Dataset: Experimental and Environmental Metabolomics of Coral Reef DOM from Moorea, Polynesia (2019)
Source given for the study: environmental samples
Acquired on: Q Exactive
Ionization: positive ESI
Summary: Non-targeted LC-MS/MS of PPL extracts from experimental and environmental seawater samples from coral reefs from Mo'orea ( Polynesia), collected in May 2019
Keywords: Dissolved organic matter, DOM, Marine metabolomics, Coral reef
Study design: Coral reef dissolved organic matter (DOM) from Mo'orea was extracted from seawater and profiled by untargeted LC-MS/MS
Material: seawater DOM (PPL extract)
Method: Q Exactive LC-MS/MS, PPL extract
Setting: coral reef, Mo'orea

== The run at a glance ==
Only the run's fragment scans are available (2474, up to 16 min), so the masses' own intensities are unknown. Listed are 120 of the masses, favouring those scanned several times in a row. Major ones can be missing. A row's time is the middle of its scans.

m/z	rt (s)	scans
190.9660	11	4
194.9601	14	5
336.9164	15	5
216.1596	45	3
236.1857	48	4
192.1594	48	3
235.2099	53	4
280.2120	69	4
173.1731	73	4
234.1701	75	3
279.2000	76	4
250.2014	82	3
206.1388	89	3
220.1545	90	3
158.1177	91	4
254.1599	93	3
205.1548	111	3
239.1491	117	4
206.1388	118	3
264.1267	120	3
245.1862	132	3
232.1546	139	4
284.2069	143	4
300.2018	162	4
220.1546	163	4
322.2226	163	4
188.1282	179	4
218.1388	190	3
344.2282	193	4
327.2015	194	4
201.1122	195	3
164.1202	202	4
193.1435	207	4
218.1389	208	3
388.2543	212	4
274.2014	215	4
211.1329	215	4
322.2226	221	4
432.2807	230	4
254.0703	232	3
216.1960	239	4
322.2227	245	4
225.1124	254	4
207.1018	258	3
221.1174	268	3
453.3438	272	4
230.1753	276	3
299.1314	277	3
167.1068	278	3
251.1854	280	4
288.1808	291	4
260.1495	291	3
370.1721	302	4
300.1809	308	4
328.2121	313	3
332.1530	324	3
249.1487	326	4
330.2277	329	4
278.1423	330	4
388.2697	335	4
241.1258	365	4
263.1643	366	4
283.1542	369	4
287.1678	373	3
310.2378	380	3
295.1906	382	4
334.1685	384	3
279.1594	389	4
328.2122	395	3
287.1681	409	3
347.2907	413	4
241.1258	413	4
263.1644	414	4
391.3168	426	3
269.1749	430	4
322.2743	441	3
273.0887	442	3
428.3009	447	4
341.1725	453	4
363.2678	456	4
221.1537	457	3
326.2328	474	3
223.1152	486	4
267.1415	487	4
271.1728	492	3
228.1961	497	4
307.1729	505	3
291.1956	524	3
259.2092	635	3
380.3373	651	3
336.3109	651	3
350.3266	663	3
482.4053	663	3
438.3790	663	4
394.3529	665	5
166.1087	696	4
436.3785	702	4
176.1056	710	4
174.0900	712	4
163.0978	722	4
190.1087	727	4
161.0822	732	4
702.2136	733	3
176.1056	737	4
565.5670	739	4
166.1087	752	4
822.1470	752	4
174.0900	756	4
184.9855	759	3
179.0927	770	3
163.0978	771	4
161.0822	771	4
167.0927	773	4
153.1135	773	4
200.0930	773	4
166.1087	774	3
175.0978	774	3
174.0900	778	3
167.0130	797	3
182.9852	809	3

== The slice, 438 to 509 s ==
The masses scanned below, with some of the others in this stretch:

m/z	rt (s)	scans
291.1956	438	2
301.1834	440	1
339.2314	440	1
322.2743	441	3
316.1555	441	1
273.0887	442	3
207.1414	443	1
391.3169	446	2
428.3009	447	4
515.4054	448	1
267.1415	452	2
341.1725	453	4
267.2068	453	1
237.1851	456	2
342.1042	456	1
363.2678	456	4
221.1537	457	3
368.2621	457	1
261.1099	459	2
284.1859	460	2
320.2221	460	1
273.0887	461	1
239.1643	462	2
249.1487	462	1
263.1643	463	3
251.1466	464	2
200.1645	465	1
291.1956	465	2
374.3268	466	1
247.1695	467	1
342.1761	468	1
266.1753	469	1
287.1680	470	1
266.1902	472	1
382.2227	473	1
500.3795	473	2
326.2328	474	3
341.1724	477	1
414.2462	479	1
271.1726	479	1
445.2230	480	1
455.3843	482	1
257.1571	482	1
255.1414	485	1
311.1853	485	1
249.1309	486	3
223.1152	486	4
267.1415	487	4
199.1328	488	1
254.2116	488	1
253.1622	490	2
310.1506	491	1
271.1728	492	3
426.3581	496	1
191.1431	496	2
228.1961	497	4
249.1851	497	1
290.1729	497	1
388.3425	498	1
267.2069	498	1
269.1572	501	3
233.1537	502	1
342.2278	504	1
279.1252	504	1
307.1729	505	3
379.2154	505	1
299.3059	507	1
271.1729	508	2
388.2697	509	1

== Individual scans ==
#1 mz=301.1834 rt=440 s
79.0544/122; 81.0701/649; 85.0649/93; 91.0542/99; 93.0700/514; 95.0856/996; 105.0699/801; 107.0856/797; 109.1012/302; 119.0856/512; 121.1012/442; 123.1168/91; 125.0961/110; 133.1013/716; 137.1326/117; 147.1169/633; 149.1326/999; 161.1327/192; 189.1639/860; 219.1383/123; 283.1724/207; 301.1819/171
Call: Tentative composition C16H29O3S+. (p = 0.89). Class: Prenol lipids.
Peak formulas, by exact mass:
- m/z 301.1819 C16H29O3S+ (precursor)
- m/z 283.1724 C16H27O2S+ loss of H2O
- m/z 219.1383 C14H19O2+
- m/z 189.1639 C14H21+
- m/z 161.1327 C12H17+
- m/z 149.1326 C11H17+
- m/z 147.1169 C11H15+
- m/z 137.1326 C10H17+
- m/z 133.1013 C10H13+
- m/z 125.0961 C8H13O+
- m/z 123.1168 C9H15+
- m/z 121.1012 C9H13+
- m/z 119.0856 C9H11+
- m/z 109.1012 C8H13+
- m/z 107.0856 C8H11+
- m/z 105.0699 C8H9+
- m/z 95.0856 C7H11+
- m/z 93.0700 C7H9+
- m/z 91.0542 C7H7+
- m/z 85.0649 C5H9O+
- m/z 81.0701 C6H9+
- m/z 79.0544 C6H7+

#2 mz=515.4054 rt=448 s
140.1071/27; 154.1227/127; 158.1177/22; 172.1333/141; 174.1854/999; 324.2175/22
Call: Tentative formulas, best first: C28H55N2O6+, score 0.85. If C28H55N2O6+: peaks explained: 174.1854 C10H24NO+, 172.1333 C9H18NO2+, 154.1227 C9H16NO+.

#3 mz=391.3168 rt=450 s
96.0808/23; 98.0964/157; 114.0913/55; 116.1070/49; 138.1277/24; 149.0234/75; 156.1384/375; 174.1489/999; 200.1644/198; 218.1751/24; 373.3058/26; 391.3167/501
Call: Ion C20H43N2O5+, likely [M+H]+ of C20H42N2O5; structure open. (p = 0.73).
Peak formulas, by exact mass:
- m/z 391.3167 C20H43N2O5+ (precursor)
- m/z 200.1644 C11H22NO2+
- m/z 174.1489 C9H20NO2+
- m/z 156.1384 C9H18NO+
- m/z 116.1070 C6H14NO+
- m/z 114.0913 C6H12NO+
- m/z 98.0964 C6H12N+

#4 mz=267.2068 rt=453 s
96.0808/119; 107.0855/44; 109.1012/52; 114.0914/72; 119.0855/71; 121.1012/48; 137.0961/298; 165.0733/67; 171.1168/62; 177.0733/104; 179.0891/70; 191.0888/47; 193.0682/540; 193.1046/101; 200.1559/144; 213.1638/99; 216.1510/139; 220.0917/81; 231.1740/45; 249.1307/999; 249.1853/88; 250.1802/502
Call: Tentative composition C15H27N2O2+.

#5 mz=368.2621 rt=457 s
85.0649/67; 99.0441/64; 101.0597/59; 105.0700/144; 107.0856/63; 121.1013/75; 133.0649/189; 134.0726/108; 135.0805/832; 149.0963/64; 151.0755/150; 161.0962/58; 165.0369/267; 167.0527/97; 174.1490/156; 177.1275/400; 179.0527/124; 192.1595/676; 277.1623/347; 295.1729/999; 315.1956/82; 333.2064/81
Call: By mass alone: 174.1490 C9H20NO2+, 151.0755 C9H11O2+, 149.0963 C10H13O+, 135.0805 C9H11O+, 121.1013 C9H13+, 107.0856 C8H11+, 105.0700 C8H9+, 101.0597 C5H9O2+, 99.0441 C5H7O2+, 85.0649 C5H9O+.

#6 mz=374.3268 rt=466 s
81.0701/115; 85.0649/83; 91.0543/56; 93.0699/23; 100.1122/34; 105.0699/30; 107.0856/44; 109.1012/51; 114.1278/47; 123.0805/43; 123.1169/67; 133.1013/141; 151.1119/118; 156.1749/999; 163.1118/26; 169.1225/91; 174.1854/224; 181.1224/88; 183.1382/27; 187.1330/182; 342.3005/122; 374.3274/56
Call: Tentative composition C21H44NO4+. (p = 0.73).
Peak formulas, by exact mass:
- m/z 374.3274 C21H44NO4+ (precursor)
- m/z 342.3005 C20H40NO3+ loss of CH4O
- m/z 187.1330 C10H19O3+
- m/z 181.1224 C11H17O2+
- m/z 174.1854 C10H24NO+
- m/z 169.1225 C10H17O2+
- m/z 156.1749 C10H22N+
- m/z 151.1119 C10H15O+
- m/z 133.1013 C10H13+
- m/z 123.1169 C9H15+
- m/z 123.0805 C8H11O+
- m/z 114.1278 C7H16N+
- m/z 109.1012 C8H13+
- m/z 107.0856 C8H11+
- m/z 91.0543 C7H7+
- m/z 85.0649 C5H9O+
- m/z 81.0701 C6H9+

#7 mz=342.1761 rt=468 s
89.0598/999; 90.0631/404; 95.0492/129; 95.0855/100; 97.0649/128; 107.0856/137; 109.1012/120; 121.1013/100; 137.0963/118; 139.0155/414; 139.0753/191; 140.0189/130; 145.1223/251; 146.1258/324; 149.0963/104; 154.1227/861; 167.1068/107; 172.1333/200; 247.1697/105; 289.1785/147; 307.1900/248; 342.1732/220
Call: Tentative composition C14H30O7P+. The selected precursor is its M+1 isotope peak. (p = 0.60)

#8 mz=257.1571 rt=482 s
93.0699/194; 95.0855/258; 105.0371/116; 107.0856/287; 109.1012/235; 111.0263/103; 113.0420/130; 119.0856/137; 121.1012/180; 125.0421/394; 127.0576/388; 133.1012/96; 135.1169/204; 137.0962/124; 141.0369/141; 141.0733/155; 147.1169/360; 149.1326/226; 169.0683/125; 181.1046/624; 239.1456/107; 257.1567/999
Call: Ion formula C14H25O2S+; adduct and structure open. (p = 0.97).
Peak formulas, by exact mass:
- m/z 257.1567 C14H25O2S+ (precursor)
- m/z 239.1456 C14H23OS+ loss of H2O
- m/z 181.1046 C11H17S+ loss of C3H8O2
- m/z 169.0683 C9H13OS+ loss of C5H12O
- m/z 149.1326 C11H17+
- m/z 147.1169 C11H15+
- m/z 141.0733 C8H13S+
- m/z 141.0369 C7H9OS+
- m/z 137.0962 C9H13O+
- m/z 135.1169 C10H15+
- m/z 133.1012 C10H13+
- m/z 127.0576 C7H11S+
- m/z 125.0421 C7H9S+
- m/z 121.1012 C9H13+
- m/z 119.0856 C9H11+
- m/z 113.0420 C6H9S+
- m/z 111.0263 C6H7S+
- m/z 109.1012 C8H13+
- m/z 107.0856 C8H11+
- m/z 105.0371 C4H9OS+
- m/z 95.0855 C7H11+
- m/z 93.0699 C7H9+

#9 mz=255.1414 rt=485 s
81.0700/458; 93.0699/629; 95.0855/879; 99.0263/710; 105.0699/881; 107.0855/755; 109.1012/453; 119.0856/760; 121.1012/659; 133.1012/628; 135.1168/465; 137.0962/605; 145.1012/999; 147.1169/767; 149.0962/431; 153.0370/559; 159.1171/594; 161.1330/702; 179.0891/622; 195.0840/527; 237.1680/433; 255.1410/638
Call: Tentative composition C14H23O2S+. (p = 0.78).
Peak formulas, by exact mass:
- m/z 255.1410 C14H23O2S+ (precursor)
- m/z 195.0840 C11H15OS+ loss of C3H8O
- m/z 179.0891 C11H15S+ loss of C3H8O2
- m/z 161.1330 C12H17+ loss of C2H6O2S
- m/z 159.1171 C12H15+
- m/z 153.0370 C8H9OS+
- m/z 149.0962 C10H13O+
- m/z 147.1169 C11H15+
- m/z 145.1012 C11H13+
- m/z 137.0962 C9H13O+
- m/z 135.1168 C10H15+
- m/z 133.1012 C10H13+
- m/z 121.1012 C9H13+
- m/z 119.0856 C9H11+
- m/z 109.1012 C8H13+
- m/z 107.0855 C8H11+
- m/z 105.0699 C8H9+
- m/z 99.0263 C5H7S+
- m/z 95.0855 C7H11+
- m/z 93.0699 C7H9+
- m/z 81.0700 C6H9+

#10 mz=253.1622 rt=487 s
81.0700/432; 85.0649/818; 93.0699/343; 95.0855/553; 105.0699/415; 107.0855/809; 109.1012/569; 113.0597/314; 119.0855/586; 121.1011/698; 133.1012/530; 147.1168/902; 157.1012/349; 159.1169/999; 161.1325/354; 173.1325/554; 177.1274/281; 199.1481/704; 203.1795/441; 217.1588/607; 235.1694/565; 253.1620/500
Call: Tentative formulas, best first: C15H25OS+, score 0.52. If C15H25OS+: fragment formulas: 217.1588 C15H21O+, 203.1795 C15H23+, 199.1481 C15H19+, 177.1274 C12H17O+, 173.1325 C13H17+, 161.1325 C12H17+, 159.1169 C12H15+, 157.1012 C12H13+, 147.1168 C11H15+, 133.1012 C10H13+, 121.1011 C9H13+, 119.0855 C9H11+, 109.1012 C8H13+, 107.0855 C8H11+, 105.0699 C8H9+, 95.0855 C7H11+, 93.0699 C7H9+, 85.0649 C5H9O+, 81.0700 C6H9+.

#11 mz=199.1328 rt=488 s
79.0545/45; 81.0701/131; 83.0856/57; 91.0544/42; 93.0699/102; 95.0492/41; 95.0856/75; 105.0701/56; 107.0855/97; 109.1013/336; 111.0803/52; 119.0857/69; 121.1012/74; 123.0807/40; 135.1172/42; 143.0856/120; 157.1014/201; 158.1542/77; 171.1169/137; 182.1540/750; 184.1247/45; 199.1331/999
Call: Ion C11H19O3+, likely [M+H]+ of C11H18O3; structure open.

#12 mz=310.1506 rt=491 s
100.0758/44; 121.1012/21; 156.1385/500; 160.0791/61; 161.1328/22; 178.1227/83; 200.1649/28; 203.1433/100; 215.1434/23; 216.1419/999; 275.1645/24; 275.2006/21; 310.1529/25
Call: Tentative formulas, best first: C13H28NO3S2+, score 0.10.

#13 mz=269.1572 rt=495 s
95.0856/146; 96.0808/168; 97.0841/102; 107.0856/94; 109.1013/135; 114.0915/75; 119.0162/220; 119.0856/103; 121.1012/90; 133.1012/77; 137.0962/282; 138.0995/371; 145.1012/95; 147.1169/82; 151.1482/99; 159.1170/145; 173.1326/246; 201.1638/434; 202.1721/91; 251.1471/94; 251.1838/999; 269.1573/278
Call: Tentative composition C15H25O2S+. This scan alone may not settle the call. (p = 0.87).
Peak formulas, by exact mass:
- m/z 269.1573 C15H25O2S+ (precursor)
- m/z 251.1471 C15H23OS+ loss of H2O
- m/z 201.1638 C15H21+
- m/z 173.1326 C13H17+
- m/z 159.1170 C12H15+
- m/z 151.1482 C11H19+
- m/z 147.1169 C11H15+
- m/z 145.1012 C11H13+
- m/z 137.0962 C9H13O+
- m/z 133.1012 C10H13+
- m/z 121.1012 C9H13+
- m/z 119.0856 C9H11+
- m/z 119.0162 C4H7O2S+
- m/z 109.1013 C8H13+
- m/z 107.0856 C8H11+
- m/z 95.0856 C7H11+

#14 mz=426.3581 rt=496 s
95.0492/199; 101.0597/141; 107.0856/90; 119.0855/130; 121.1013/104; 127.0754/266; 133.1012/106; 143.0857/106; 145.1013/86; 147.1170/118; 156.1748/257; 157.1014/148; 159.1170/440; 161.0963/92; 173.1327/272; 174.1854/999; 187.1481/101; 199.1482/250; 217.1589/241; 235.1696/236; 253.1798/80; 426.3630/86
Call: Tentative composition C25H48NO4+. (p = 0.72).
Peak formulas, by exact mass:
- m/z 426.3630 C25H48NO4+ (precursor)
- m/z 253.1798 C15H25O3+
- m/z 217.1589 C15H21O+
- m/z 199.1482 C15H19+
- m/z 187.1481 C14H19+
- m/z 174.1854 C10H24NO+
- m/z 173.1327 C13H17+
- m/z 161.0963 C11H13O+
- m/z 159.1170 C12H15+
- m/z 157.1014 C12H13+
- m/z 156.1748 C10H22N+
- m/z 147.1170 C11H15+
- m/z 145.1013 C11H13+
- m/z 143.0857 C11H11+
- m/z 133.1012 C10H13+
- m/z 127.0754 C7H11O2+
- m/z 121.1013 C9H13+
- m/z 119.0855 C9H11+
- m/z 107.0856 C8H11+
- m/z 101.0597 C5H9O2+
- m/z 95.0492 C6H7O+

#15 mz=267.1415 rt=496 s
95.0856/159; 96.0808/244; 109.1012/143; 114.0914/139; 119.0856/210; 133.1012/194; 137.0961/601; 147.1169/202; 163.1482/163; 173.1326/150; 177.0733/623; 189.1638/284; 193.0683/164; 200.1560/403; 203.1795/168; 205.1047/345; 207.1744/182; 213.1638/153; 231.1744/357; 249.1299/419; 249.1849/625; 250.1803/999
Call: Ion C15H23O2S+, likely [M+H]+ of C15H22O2S; structure open. (p = 0.83).
Peak formulas, by exact mass:
- m/z 249.1299 C15H21OS+ loss of H2O
- m/z 207.1744 C14H23O+ loss of COS
- m/z 205.1047 C13H17S+ loss of C2H6O2
- m/z 203.1795 C15H23+ loss of O2S
- m/z 200.1560 C15H20+•
- m/z 193.0683 C11H13OS+ loss of C4H10O
- m/z 189.1638 C14H21+ loss of CH2O2S
- m/z 177.0733 C11H13S+ loss of C4H10O2
- m/z 173.1326 C13H17+ loss of C2H6O2S
- m/z 163.1482 C12H19+
- m/z 147.1169 C11H15+
- m/z 137.0961 C9H13O+
- m/z 133.1012 C10H13+
- m/z 119.0856 C9H11+
- m/z 109.1012 C8H13+
- m/z 95.0856 C7H11+

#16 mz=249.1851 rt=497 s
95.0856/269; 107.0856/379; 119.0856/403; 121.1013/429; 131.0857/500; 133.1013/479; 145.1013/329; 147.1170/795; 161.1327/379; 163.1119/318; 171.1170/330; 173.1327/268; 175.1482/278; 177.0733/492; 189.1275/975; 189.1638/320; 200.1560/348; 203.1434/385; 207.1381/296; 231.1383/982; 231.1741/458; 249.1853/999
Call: Ion formula C16H25O2+; adduct and structure open. (p = 1.00).
Peak formulas, by exact mass:
- m/z 249.1853 C16H25O2+ (precursor)
- m/z 231.1741 C16H23O+ loss of H2O
- m/z 207.1381 C13H19O2+ loss of C3H6
- m/z 203.1434 C14H19O+ loss of C2H6O
- m/z 200.1560 C15H20+•
- m/z 189.1638 C14H21+ loss of C2H4O2
- m/z 189.1275 C13H17O+ loss of C3H8O
- m/z 175.1482 C13H19+ loss of C3H6O2
- m/z 173.1327 C13H17+ loss of C3H8O2
- m/z 171.1170 C13H15+
- m/z 163.1119 C11H15O+ loss of C5H10O
- m/z 161.1327 C12H17+ loss of C4H8O2
- m/z 147.1170 C11H15+
- m/z 145.1013 C11H13+
- m/z 133.1013 C10H13+
- m/z 131.0857 C10H11+
- m/z 121.1013 C9H13+
- m/z 119.0856 C9H11+
- m/z 107.0856 C8H11+
- m/z 95.0856 C7H11+

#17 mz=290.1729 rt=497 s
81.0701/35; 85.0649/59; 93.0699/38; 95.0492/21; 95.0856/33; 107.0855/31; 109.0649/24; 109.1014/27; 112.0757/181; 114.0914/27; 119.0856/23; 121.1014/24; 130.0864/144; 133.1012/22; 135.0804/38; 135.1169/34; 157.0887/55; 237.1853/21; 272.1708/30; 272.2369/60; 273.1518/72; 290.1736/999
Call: Tentative composition C15H25NNaO3+. This ion alone may not settle the call. (p = 0.82).
Peak formulas, by exact mass:
- m/z 290.1736 C15H25NNaO3+ (precursor)
- m/z 237.1853 C15H25O2+ loss of NNaO
- m/z 157.0887 C11H11N+•
- m/z 135.1169 C10H15+
- m/z 135.0804 C9H11O+
- m/z 133.1012 C10H13+
- m/z 130.0864 C6H12NO2+
- m/z 121.1014 C9H13+
- m/z 119.0856 C9H11+
- m/z 114.0914 C6H12NO+
- m/z 112.0757 C6H10NO+
- m/z 109.1014 C8H13+
- m/z 109.0649 C7H9O+
- m/z 107.0855 C8H11+
- m/z 95.0856 C7H11+
- m/z 95.0492 C6H7O+
- m/z 93.0699 C7H9+
- m/z 85.0649 C5H9O+
- m/z 81.0701 C6H9+

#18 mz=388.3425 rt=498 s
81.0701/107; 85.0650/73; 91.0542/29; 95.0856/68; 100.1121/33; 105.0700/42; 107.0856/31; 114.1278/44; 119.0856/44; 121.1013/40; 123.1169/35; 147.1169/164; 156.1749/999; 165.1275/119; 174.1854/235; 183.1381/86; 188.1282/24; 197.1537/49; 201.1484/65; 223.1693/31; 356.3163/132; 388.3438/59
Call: Tentative composition C22H46NO4+. This ion alone may not settle the call. (p = 0.77).
Peak formulas, by exact mass:
- m/z 388.3438 C22H46NO4+ (precursor)
- m/z 356.3163 C21H42NO3+ loss of CH4O
- m/z 201.1484 C11H21O3+
- m/z 197.1537 C12H21O2+
- m/z 183.1381 C11H19O2+
- m/z 174.1854 C10H24NO+
- m/z 165.1275 C11H17O+
- m/z 156.1749 C10H22N+
- m/z 147.1169 C11H15+
- m/z 121.1013 C9H13+
- m/z 119.0856 C9H11+
- m/z 114.1278 C7H16N+
- m/z 105.0700 C8H9+
- m/z 95.0856 C7H11+
- m/z 85.0650 C5H9O+
- m/z 81.0701 C6H9+

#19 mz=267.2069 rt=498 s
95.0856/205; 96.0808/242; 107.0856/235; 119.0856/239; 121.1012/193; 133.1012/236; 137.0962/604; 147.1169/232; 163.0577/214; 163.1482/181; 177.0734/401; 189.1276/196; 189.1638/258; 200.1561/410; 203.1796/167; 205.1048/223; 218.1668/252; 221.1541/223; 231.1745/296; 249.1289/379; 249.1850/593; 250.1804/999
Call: Tentative composition C15H27N2O2+. This ion alone may not settle the call. (p = 0.89).
Peak formulas, by exact mass:
- m/z 250.1804 C15H24NO2+ loss of NH3
- m/z 221.1541 C14H21O2+ loss of CH6N2
- m/z 189.1638 C14H21+ loss of CH6N2O2
- m/z 189.1276 C13H17O+
- m/z 163.1482 C12H19+
- m/z 147.1169 C11H15+
- m/z 137.0962 C9H13O+
- m/z 133.1012 C10H13+
- m/z 121.1012 C9H13+
- m/z 119.0856 C9H11+
- m/z 107.0856 C8H11+
- m/z 96.0808 C6H10N+
- m/z 95.0856 C7H11+

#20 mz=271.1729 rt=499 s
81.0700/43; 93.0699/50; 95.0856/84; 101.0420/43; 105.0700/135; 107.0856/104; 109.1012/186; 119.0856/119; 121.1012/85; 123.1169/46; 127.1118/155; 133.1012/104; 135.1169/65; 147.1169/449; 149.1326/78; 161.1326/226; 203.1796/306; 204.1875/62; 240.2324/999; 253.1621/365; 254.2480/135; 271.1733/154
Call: Ion C15H27O2S+, likely [M+H]+ of C15H26O2S; structure open. This scan alone may not settle the call. (p = 0.80).
Peak formulas, by exact mass:
- m/z 271.1733 C15H27O2S+ (precursor)
- m/z 253.1621 C15H25OS+ loss of H2O
- m/z 203.1796 C15H23+
- m/z 161.1326 C12H17+
- m/z 149.1326 C11H17+
- m/z 147.1169 C11H15+
- m/z 135.1169 C10H15+
- m/z 133.1012 C10H13+
- m/z 127.1118 C8H15O+
- m/z 123.1169 C9H15+
- m/z 121.1012 C9H13+
- m/z 119.0856 C9H11+
- m/z 109.1012 C8H13+
- m/z 107.0856 C8H11+
- m/z 105.0700 C8H9+
- m/z 101.0420 C5H9S+
- m/z 95.0856 C7H11+
- m/z 93.0699 C7H9+
- m/z 81.0700 C6H9+

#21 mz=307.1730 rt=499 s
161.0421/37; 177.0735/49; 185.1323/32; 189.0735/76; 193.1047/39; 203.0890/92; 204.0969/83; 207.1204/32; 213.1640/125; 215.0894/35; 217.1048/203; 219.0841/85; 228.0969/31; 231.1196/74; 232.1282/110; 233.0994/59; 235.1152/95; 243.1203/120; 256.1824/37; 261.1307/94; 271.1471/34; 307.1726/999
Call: Losses from the precursor: C2H6O to 261.1307. Tentative formulas, best first: C18H27O2S+, score 0.83. If C18H27O2S+: assigned ions: 261.1307 C16H21OS+, 243.1203 C16H19S+, 235.1152 C14H19OS+, 233.0994 C14H17OS+, 231.1196 C15H19S+, 219.0841 C13H15OS+, 217.1048 C14H17S+, 213.1640 C16H21+, 207.1204 C13H19S+, 203.0890 C13H15S+, 193.1047 C12H17S+, 189.0735 C12H13S+, 185.1323 C14H17+, 177.0735 C11H13S+, 161.0421 C10H9S+.

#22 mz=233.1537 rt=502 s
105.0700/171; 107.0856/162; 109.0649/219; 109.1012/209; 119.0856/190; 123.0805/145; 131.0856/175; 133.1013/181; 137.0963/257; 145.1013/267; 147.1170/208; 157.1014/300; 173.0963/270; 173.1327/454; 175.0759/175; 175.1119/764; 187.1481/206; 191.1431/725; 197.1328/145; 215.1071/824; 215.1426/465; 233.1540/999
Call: Ion formula C15H21O2+; adduct and structure open. (p = 1.00).
Peak formulas, by exact mass:
- m/z 233.1540 C15H21O2+ (precursor)
- m/z 215.1426 C15H19O+ loss of H2O
- m/z 197.1328 C15H17+ loss of 2 H2O
- m/z 191.1431 C13H19O+ loss of C2H2O
- m/z 187.1481 C14H19+ loss of CH2O2
- m/z 175.1119 C12H15O+ loss of C3H6O
- m/z 175.0759 C11H11O2+ loss of C4H10
- m/z 173.1327 C13H17+ loss of C2H4O2
- m/z 173.0963 C12H13O+ loss of C3H8O
- m/z 157.1014 C12H13+ loss of C3H8O2
- m/z 147.1170 C11H15+ loss of C4H6O2
- m/z 145.1013 C11H13+ loss of C4H8O2
- m/z 137.0963 C9H13O+ loss of C6H8O
- m/z 133.1013 C10H13+
- m/z 131.0856 C10H11+
- m/z 123.0805 C8H11O+
- m/z 119.0856 C9H11+
- m/z 109.1012 C8H13+
- m/z 109.0649 C7H9O+
- m/z 107.0856 C8H11+
- m/z 105.0700 C8H9+

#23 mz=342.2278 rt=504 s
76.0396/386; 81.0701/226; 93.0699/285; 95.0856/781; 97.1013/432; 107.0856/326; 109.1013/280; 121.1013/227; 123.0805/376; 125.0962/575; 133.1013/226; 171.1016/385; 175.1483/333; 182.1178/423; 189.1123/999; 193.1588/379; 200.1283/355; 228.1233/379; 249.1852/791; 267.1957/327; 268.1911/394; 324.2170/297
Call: Tentatively the lipid FA 16:2;O2 amide of glycine (C18H31NO5, [M+H]+). (p = 0.54).
Peak formulas, by exact mass:
- m/z 324.2170 C18H30NO4+ loss of H2O
- m/z 268.1911 C15H26NO3+ loss of C3H6O2
- m/z 267.1957 C16H27O3+ loss of C2H5NO2
- m/z 249.1852 C16H25O2+ loss of C2H7NO3
- m/z 228.1233 C11H18NO4+
- m/z 200.1283 C10H18NO3+
- m/z 193.1588 C13H21O+
- m/z 189.1123 C9H17O4+
- m/z 182.1178 C10H16NO2+
- m/z 175.1483 C13H19+
- m/z 171.1016 C9H15O3+
- m/z 133.1013 C10H13+
- m/z 125.0962 C8H13O+
- m/z 123.0805 C8H11O+
- m/z 121.1013 C9H13+
- m/z 109.1013 C8H13+
- m/z 107.0856 C8H11+
- m/z 97.1013 C7H13+
- m/z 95.0856 C7H11+
- m/z 93.0699 C7H9+
- m/z 81.0701 C6H9+
- m/z 76.0396 C2H6NO2+

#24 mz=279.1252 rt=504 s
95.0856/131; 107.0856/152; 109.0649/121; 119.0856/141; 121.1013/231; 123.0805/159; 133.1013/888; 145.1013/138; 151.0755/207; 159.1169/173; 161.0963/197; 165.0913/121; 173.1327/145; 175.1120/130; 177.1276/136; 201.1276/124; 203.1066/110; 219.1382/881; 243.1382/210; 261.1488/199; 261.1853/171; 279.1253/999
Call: By mass alone: 173.1327 C13H17+, 159.1169 C12H15+, 145.1013 C11H13+, 133.1013 C10H13+, 123.0805 C8H11O+, 121.1013 C9H13+, 119.0856 C9H11+, 109.0649 C7H9O+, 107.0856 C8H11+, 95.0856 C7H11+.

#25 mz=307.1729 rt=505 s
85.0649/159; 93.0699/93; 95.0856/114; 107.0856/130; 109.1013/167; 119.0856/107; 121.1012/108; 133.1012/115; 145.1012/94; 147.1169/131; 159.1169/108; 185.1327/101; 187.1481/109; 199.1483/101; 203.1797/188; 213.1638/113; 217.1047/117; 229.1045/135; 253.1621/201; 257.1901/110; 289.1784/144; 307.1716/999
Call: Tentative composition C18H27O2S+. (p = 0.56).
Possible structures for C18H26O2S [M+H]+ (probability):
- CC12CCC3C(CCC4=CC(=O)CCC43S)C1CCC2O: 0.18
- none of these: 0.82
Peak formulas, by exact mass:
- m/z 307.1716 C18H27O2S+ (precursor)
- m/z 257.1901 C18H25O+ loss of H2OS
- m/z 253.1621 C15H25OS+ loss of C3H2O
- m/z 229.1045 C15H17S+
- m/z 217.1047 C14H17S+ loss of C4H10O2
- m/z 213.1638 C16H21+ loss of C2H6O2S
- m/z 203.1797 C15H23+
- m/z 199.1483 C15H19+
- m/z 187.1481 C14H19+
- m/z 185.1327 C14H17+
- m/z 159.1169 C12H15+
- m/z 147.1169 C11H15+
- m/z 145.1012 C11H13+
- m/z 133.1012 C10H13+
- m/z 121.1012 C9H13+
- m/z 119.0856 C9H11+
- m/z 109.1013 C8H13+
- m/z 107.0856 C8H11+
- m/z 95.0856 C7H11+
- m/z 93.0699 C7H9+
- m/z 85.0649 C5H9O+

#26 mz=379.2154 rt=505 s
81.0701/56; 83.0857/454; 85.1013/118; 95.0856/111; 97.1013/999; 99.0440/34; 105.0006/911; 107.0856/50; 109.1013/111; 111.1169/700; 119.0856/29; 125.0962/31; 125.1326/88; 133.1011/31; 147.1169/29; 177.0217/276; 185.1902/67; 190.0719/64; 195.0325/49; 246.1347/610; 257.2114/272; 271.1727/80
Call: Tentative composition C18H35O6S+. This scan alone may not settle the call. (p = 0.72).
Peak formulas, by exact mass:
- m/z 271.1727 C15H27O2S+
- m/z 257.2114 C15H29O3+
- m/z 195.0325 C6H11O5S+
- m/z 185.1902 C12H25O+
- m/z 177.0217 C6H9O4S+
- m/z 125.1326 C9H17+
- m/z 111.1169 C8H15+
- m/z 109.1013 C8H13+
- m/z 107.0856 C8H11+
- m/z 105.0006 C3H5O2S+
- m/z 97.1013 C7H13+
- m/z 95.0856 C7H11+
- m/z 85.1013 C6H13+
- m/z 83.0857 C6H11+
- m/z 81.0701 C6H9+

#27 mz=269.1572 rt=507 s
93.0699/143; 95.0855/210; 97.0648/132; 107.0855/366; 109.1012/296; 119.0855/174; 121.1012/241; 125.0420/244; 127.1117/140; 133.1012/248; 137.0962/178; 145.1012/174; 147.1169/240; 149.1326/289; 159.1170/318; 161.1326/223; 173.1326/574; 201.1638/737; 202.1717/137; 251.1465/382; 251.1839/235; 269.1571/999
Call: Tentative composition C15H25O2S+. (p = 0.88).
Peak formulas, by exact mass:
- m/z 269.1571 C15H25O2S+ (precursor)
- m/z 251.1465 C15H23OS+ loss of H2O
- m/z 202.1717 C15H22+•
- m/z 201.1638 C15H21+
- m/z 173.1326 C13H17+
- m/z 161.1326 C12H17+
- m/z 159.1170 C12H15+
- m/z 149.1326 C11H17+
- m/z 147.1169 C11H15+
- m/z 145.1012 C11H13+
- m/z 137.0962 C9H13O+
- m/z 133.1012 C10H13+
- m/z 127.1117 C8H15O+
- m/z 125.0420 C7H9S+
- m/z 121.1012 C9H13+
- m/z 119.0855 C9H11+
- m/z 109.1012 C8H13+
- m/z 107.0855 C8H11+
- m/z 97.0648 C6H9O+
- m/z 95.0855 C7H11+
- m/z 93.0699 C7H9+

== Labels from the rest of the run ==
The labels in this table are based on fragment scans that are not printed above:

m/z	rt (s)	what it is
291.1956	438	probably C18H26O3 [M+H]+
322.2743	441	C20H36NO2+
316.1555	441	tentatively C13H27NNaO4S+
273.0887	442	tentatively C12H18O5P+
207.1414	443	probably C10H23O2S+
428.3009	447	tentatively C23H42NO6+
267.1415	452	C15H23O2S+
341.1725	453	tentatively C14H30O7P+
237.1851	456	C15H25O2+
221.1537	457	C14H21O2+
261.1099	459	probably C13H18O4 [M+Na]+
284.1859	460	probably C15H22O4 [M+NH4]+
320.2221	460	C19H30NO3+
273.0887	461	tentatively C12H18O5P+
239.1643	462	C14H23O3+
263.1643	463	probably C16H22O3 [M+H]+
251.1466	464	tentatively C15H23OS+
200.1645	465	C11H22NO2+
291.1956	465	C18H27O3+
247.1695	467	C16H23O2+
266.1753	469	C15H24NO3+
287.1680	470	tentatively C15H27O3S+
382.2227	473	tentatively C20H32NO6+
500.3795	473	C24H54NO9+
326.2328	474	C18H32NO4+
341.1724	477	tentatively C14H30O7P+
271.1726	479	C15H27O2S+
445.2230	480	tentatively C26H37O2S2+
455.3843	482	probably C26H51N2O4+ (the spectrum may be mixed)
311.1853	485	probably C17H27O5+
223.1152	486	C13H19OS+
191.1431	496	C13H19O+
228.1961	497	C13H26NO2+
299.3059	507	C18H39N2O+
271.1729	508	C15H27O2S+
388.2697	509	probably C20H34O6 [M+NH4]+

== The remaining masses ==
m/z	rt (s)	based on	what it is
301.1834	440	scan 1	tentatively C16H29O3S+
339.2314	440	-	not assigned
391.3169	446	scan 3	probably C20H42N2O5 [M+H]+
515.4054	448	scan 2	not assigned
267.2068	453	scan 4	tentatively C15H27N2O2+
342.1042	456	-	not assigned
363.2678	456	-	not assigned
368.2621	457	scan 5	not assigned
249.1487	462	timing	probably [M+H-H2O]+ of the molecule that gives 284.1859 (C15H22O4)
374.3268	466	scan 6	tentatively C21H44NO4+
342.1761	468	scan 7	perhaps an isotope peak of C14H30O7P+
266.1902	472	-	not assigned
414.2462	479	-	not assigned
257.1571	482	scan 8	C14H25O2S+
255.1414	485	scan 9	tentatively C14H23O2S+
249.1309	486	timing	probably [M+H-H2O]+ of the molecule that gives 267.1415 (C15H22O2S)
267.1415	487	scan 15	probably C15H22O2S [M+H]+
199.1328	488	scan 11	probably C11H18O3 [M+H]+
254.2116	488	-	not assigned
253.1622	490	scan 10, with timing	probably [M+H-H2O]+ of the molecule that gives 271.1728 (C15H26O2S)
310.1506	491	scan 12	not assigned
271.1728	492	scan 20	probably C15H26O2S [M+H]+
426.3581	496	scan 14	tentatively C25H48NO4+
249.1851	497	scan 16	C16H25O2+
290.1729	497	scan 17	tentatively C15H25NNaO3+
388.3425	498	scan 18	tentatively C22H46NO4+
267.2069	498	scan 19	tentatively C15H27N2O2+
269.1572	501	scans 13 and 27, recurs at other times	tentatively C15H25O2S+ (perhaps background, or a peak's tail)
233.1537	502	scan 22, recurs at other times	C15H21O2+ (perhaps background, or a peak's tail)
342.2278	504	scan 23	tentatively FA 16:2;O2 amide of glycine, C18H31NO5 [M+H]+
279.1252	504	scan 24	not assigned
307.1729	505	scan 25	tentatively C18H27O2S+
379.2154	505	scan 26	tentatively C18H35O6S+

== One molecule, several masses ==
- At 460 s, 2 masses probably come from one molecule, C15H22O4: 284.1859 [M+NH4]+ and 249.1487 [M+H-H2O]+.
- At 487 s, 2 masses probably come from one molecule, C15H22O2S: 267.1415 [M+H]+ and 249.1309 [M+H-H2O]+.
- At 492 s, 2 masses probably come from one molecule, C15H26O2S: 271.1728 [M+H]+ and 253.1622 [M+H-H2O]+.